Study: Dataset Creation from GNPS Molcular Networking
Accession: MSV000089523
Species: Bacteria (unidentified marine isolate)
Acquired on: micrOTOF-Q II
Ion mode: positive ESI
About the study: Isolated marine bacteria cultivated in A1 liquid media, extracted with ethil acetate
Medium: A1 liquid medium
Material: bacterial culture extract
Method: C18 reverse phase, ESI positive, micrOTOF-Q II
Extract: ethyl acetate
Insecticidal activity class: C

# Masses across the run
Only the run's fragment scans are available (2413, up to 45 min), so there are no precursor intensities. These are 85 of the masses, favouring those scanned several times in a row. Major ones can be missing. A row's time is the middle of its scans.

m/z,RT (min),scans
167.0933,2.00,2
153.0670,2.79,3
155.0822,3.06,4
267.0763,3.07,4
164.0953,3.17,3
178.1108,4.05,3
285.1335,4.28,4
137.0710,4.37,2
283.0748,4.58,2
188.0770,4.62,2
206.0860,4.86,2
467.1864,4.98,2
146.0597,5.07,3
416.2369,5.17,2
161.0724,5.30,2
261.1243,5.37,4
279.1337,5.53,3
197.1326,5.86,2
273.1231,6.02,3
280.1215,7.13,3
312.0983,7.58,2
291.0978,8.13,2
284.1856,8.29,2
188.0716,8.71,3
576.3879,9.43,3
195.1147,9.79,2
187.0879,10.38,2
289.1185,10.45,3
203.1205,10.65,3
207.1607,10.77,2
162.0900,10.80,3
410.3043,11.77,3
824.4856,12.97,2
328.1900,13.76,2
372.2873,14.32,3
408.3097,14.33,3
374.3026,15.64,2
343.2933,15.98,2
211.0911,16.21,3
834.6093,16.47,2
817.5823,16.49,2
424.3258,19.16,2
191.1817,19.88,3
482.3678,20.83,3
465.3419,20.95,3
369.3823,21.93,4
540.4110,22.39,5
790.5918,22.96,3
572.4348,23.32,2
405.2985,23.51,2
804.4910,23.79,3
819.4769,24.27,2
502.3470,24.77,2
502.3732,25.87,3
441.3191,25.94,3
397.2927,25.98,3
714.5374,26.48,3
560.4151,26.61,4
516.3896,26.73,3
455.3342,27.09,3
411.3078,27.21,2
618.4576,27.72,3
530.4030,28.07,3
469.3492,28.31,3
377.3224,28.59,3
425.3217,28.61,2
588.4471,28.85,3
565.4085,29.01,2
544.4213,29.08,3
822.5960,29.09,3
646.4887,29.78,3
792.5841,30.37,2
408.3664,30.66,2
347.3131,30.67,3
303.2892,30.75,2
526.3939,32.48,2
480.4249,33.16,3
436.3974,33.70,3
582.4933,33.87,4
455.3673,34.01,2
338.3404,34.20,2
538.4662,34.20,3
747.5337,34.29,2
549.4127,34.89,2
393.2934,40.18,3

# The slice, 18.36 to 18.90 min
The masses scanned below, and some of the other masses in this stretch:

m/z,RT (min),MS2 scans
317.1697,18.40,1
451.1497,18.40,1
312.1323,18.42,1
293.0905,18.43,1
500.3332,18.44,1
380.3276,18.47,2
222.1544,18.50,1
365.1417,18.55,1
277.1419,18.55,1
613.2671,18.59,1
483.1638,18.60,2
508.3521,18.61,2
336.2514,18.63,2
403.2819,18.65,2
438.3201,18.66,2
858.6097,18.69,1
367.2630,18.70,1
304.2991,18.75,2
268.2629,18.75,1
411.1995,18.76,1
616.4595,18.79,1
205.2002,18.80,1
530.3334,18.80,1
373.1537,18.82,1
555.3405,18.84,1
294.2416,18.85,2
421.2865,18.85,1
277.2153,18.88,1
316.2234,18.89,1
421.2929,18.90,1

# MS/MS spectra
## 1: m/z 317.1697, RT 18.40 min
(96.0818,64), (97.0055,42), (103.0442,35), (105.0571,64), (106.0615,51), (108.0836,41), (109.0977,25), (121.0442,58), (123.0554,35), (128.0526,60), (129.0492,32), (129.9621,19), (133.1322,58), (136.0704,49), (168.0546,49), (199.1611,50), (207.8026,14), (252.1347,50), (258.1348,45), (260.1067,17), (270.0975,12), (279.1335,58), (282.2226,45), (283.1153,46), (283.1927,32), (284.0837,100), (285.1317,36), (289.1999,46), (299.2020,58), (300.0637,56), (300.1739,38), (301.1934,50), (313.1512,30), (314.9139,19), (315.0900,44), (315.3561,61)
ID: Low-mass fragments fit 133.1322 C6H17N2O+, 96.0818 C6H10N+. Formula: undetermined. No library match.

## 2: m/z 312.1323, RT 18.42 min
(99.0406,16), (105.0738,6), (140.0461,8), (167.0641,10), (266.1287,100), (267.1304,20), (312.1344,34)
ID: Likely formula C17H17N3O3 ([M+H]+, ion C17H18N3O3+).
Peaks: 266.1287 = C16H16N3O+ (CH2O2 lost); 312.1344 = C17H18N3O3+ precursor
Candidates for C17H17N3O3 [M+H]+, with the chance of each: CC(C)C(NC(=O)c1cc2c(cn1)[nH]c1ccccc12)C(=O)O, p=46%; other, p=54%

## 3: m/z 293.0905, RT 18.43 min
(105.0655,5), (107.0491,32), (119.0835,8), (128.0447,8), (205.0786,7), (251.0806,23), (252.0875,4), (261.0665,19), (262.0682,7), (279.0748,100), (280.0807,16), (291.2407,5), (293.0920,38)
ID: Likely formula C17H12N2O3 ([M+H]+, ion C17H13N2O3+).
Peaks: 107.0491 = C7H7O+; 251.0806 = C15H11N2O2+ (C2H2O lost); 261.0665 = C16H9N2O2+ (CH4O lost); 279.0748 = C16H11N2O3+ (CH2 lost); 293.0920 = C17H13N2O3+ precursor
Candidates for C17H12N2O3 [M+H]+, with the chance of each: methyl 1-(furan-3-yl)-9H-pyrido[3,4-b]indole-3-carboxylate, COC(=O)c1cc2c([nH]c3ccccc32)c(-c2ccoc2)n1, p=43%; methyl 1-(furan-2-yl)-9H-pyrido[3,4-b]indole-3-carboxylate, COC(=O)c1cc2c([nH]c3ccccc32)c(-c2ccco2)n1, p=18%; COC(=O)c1ccnc2cc(-c3cc4ccccc4o3)[nH]c12, p=7%; other, p=32%

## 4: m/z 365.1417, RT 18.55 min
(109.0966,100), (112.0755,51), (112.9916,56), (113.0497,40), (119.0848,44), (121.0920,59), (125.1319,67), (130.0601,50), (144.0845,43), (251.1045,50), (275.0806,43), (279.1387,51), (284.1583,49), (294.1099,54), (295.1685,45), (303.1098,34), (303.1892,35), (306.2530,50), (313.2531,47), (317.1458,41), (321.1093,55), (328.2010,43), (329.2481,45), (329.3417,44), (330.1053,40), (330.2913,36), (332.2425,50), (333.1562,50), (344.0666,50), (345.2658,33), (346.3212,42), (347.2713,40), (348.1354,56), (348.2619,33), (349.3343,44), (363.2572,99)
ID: Precursor loses H2O + NH3 to 330.1053, C3H2O3 to 279.1387. Low-mass fragments fit 125.1319 C9H17+. Formula: undetermined. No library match.

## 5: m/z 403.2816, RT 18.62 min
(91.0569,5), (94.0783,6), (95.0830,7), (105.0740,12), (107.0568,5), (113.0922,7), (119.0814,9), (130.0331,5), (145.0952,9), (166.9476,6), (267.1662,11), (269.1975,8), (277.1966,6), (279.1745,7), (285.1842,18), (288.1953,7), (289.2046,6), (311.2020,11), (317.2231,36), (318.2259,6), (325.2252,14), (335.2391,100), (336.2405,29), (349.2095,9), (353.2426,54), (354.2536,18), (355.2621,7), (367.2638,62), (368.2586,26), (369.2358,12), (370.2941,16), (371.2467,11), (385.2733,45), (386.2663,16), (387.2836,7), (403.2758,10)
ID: Tentative composition C25H39O4+. This scan alone may not settle the call.
Peaks: 285.1842 = C19H25O2+; 317.2231 = C24H29+; 335.2391 = C24H31O+; 353.2426 = C24H33O2+; 355.2621 = C24H35O2+ (CH4O2 lost); 367.2638 = C25H35O2+ (2 H2O lost); 385.2733 = C25H37O3+ (H2O lost)

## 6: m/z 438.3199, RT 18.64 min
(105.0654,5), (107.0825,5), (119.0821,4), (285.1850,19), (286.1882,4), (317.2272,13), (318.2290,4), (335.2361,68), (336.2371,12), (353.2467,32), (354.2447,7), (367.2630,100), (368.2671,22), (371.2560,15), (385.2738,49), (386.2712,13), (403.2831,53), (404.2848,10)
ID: Likely formula C25H40O5 ([M+NH4]+, ion C25H44NO5+). Class: Steroids and steroid derivatives.
Peaks: 317.2272 = C17H33O5+; 335.2361 = C24H31O+; 353.2467 = C24H33O2+; 354.2447 = C23H32NO2+; 367.2630 = C25H35O2+; 371.2560 = C24H35O3+; 385.2738 = C25H37O3+ (2 H2O + NH3 lost); 386.2712 = C24H36NO3+; 403.2831 = C25H39O4+ (H2O + NH3 lost)
Candidates for C25H40O5 [M+NH4]+, with the chance of each: COC(=O)CCC(C)C1CCC2C3C(=O)CC4CC(O)CCC4(C)C3CC(O)C12C, p=43%; other, p=57%

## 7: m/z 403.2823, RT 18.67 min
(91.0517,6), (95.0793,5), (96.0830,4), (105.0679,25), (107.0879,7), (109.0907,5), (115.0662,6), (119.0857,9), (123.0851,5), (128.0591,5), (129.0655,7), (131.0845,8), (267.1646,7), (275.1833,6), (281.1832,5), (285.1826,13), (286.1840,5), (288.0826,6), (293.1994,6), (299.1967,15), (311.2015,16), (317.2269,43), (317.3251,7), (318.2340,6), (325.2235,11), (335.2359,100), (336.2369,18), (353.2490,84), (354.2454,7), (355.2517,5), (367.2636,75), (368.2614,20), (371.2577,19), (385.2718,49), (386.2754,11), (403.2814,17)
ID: Appears at about the same time as scan 6, and the two masses fit one molecule, C25H40O5, as [M+NH4]+ there and [M+H-H2O]+ here. So this ion is probably C25H39O4+.
Peaks: 105.0679 = C8H9+; 119.0857 = C9H11+; 131.0845 = C10H11+; 285.1826 = C19H25O2+; 299.1967 = C20H27O2+; 317.2269 = C24H29+; 335.2359 = C24H31O+; 353.2490 = C24H33O2+; 367.2636 = C25H35O2+ (2 H2O lost); 371.2577 = C24H35O3+ (CH4O lost); 385.2718 = C25H37O3+ (H2O lost); 403.2814 = C25H39O4+ precursor

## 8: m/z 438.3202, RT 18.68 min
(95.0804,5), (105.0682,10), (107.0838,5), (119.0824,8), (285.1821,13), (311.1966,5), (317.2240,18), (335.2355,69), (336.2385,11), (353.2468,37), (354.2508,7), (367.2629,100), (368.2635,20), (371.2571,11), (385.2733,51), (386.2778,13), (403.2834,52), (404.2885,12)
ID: Likely formula C25H40O5 ([M+NH4]+, ion C25H44NO5+). Class: Steroids and steroid derivatives.
Peaks: 105.0682 = C8H9+; 107.0838 = C8H11+; 335.2355 = C24H31O+; 353.2468 = C24H33O2+; 367.2629 = C25H35O2+; 371.2571 = C24H35O3+; 385.2733 = C25H37O3+ (2 H2O + NH3 lost); 403.2834 = C25H39O4+ (H2O + NH3 lost)
Candidates for C25H40O5 [M+NH4]+, with the chance of each: COC(=O)CCC(C)C1CCC2C3C(=O)CC4CC(O)CCC4(C)C3CC(O)C12C, p=43%; other, p=57%

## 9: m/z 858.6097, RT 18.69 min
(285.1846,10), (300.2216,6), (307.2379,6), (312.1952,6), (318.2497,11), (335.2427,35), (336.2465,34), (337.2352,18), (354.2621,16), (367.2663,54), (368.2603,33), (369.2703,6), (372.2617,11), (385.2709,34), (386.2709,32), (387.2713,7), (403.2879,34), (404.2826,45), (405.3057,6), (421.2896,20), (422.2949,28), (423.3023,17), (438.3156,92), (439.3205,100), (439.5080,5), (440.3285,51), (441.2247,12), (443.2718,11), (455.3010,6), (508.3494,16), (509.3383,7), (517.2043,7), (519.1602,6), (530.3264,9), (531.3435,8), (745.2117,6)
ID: Appears at about the same time as scan 6, and together they fit one molecule, C25H40O5, as [M+NH4]+ there and [2M+NH4]+ here. So this ion is probably C50H84NO10+.
Peaks: 285.1846 = C19H25O2+; 307.2379 = C23H31+; 312.1952 = C20H26NO2+; 335.2427 = C17H35O6+; 337.2352 = C20H33O4+; 354.2621 = C20H36NO4+; 367.2663 = C18H39O7+; 385.2709 = C25H37O3+; 386.2709 = C24H36NO3+; 423.3023 = C32H39+; 440.3285 = C32H42N+; 441.2247 = C26H33O6+; 455.3010 = C25H43O7+; 508.3494 = C25H50NO9+; 530.3264 = C27H48NO9+

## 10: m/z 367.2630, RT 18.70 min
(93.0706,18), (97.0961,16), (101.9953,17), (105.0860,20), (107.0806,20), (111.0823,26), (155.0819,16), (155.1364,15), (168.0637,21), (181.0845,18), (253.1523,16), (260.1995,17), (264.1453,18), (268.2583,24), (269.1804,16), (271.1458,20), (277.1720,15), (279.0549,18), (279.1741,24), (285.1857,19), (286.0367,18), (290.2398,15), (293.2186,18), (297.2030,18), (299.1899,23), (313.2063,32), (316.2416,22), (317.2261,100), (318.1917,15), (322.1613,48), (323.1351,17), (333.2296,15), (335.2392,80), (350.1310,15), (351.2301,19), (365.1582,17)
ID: Tentative composition C25H35O2+. May be an in-source fragment. Much of the strong signal is not assigned to this ion.

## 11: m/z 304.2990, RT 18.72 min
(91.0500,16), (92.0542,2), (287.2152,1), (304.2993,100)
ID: Tentative composition C21H38N+. This scan alone may not settle the call.

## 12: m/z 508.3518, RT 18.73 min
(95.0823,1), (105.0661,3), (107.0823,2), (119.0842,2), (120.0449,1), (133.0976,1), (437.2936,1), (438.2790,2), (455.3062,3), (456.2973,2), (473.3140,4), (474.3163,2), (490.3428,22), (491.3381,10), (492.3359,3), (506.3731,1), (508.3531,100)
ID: Precursor loses H2O to 490.3428, H2O + NH3 to 473.3140. Formula: undetermined. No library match.

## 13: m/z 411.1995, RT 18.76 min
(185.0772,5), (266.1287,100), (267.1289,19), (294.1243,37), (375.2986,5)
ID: Likely CC(C)C(NC(=O)C(NC(=O)c1cc2c(cn1)[nH]c1ccccc12)C(C)C)C(=O)O or a close isomer (C22H26N4O4, [M+H]+). Class: Carboxylic acids and derivatives.
Peaks: 266.1287 = C16H16N3O+; 294.1243 = C17H16N3O2+

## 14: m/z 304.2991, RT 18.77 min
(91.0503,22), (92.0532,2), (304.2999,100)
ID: The ion is C21H38N+.

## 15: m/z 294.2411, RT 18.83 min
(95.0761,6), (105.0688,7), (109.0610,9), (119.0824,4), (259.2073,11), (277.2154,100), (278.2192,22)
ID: Tentative composition C18H32NO2+.
Peaks: 105.0688 = C8H9+; 259.2073 = C18H27O+ (H2O + NH3 lost); 277.2154 = C18H29O2+ (NH3 lost)

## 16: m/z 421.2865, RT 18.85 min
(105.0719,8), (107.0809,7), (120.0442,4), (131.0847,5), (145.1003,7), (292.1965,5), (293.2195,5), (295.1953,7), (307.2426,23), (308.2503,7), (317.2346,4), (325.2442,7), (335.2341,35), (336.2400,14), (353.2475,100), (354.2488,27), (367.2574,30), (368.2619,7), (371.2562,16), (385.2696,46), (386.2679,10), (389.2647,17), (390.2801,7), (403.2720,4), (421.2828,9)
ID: Candidate ion formulas, none certain: C20H41N2O7+, score 0.10. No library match.

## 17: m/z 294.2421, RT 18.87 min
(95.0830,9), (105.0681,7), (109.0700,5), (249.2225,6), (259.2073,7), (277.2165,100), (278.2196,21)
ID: Tentative composition C18H32NO2+.
Peaks: 105.0681 = C8H9+; 249.2225 = C17H29O+ (CH3NO lost); 259.2073 = C18H27O+ (H2O + NH3 lost); 277.2165 = C18H29O2+ (NH3 lost)

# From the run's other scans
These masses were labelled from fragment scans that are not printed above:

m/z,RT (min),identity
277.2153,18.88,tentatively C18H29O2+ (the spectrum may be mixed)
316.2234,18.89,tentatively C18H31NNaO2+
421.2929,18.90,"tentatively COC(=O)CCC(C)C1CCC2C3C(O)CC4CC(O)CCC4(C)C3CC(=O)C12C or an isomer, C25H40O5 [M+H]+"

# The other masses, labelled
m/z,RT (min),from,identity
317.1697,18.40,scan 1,not assigned
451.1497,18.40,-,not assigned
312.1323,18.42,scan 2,probably C17H17N3O3 [M+H]+
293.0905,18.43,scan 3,probably C17H12N2O3 [M+H]+
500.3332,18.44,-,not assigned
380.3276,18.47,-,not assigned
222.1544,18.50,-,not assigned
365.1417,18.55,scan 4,not assigned
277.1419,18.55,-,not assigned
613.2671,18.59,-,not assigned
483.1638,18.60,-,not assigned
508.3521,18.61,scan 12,not assigned
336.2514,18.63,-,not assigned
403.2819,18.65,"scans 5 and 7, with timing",probably [M+H-H2O]+ of the molecule that gives 438.3201 (C25H40O5)
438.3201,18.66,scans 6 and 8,probably C25H40O5 [M+NH4]+
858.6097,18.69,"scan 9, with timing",probably [2M+NH4]+ of the molecule that gives 438.3201 (C25H40O5)
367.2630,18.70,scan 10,tentatively C25H35O2+ (the spectrum may be mixed)
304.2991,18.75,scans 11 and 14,tentatively C21H38N+
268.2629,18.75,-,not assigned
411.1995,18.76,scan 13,"likely CC(C)C(NC(=O)C(NC(=O)c1cc2c(cn1)[nH]c1ccccc12)C(C)C)C(=O)O or an isomer, C22H26N4O4 [M+H]+"
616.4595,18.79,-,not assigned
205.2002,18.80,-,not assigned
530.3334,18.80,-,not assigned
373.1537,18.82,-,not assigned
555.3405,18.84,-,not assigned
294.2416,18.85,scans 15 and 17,tentatively C18H32NO2+
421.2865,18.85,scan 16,not assigned

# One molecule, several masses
- At 18.66 min, 3 masses probably come from one molecule, C25H40O5: 438.3201 [M+NH4]+, 403.2819 [M+H-H2O]+ and 858.6097 [2M+NH4]+.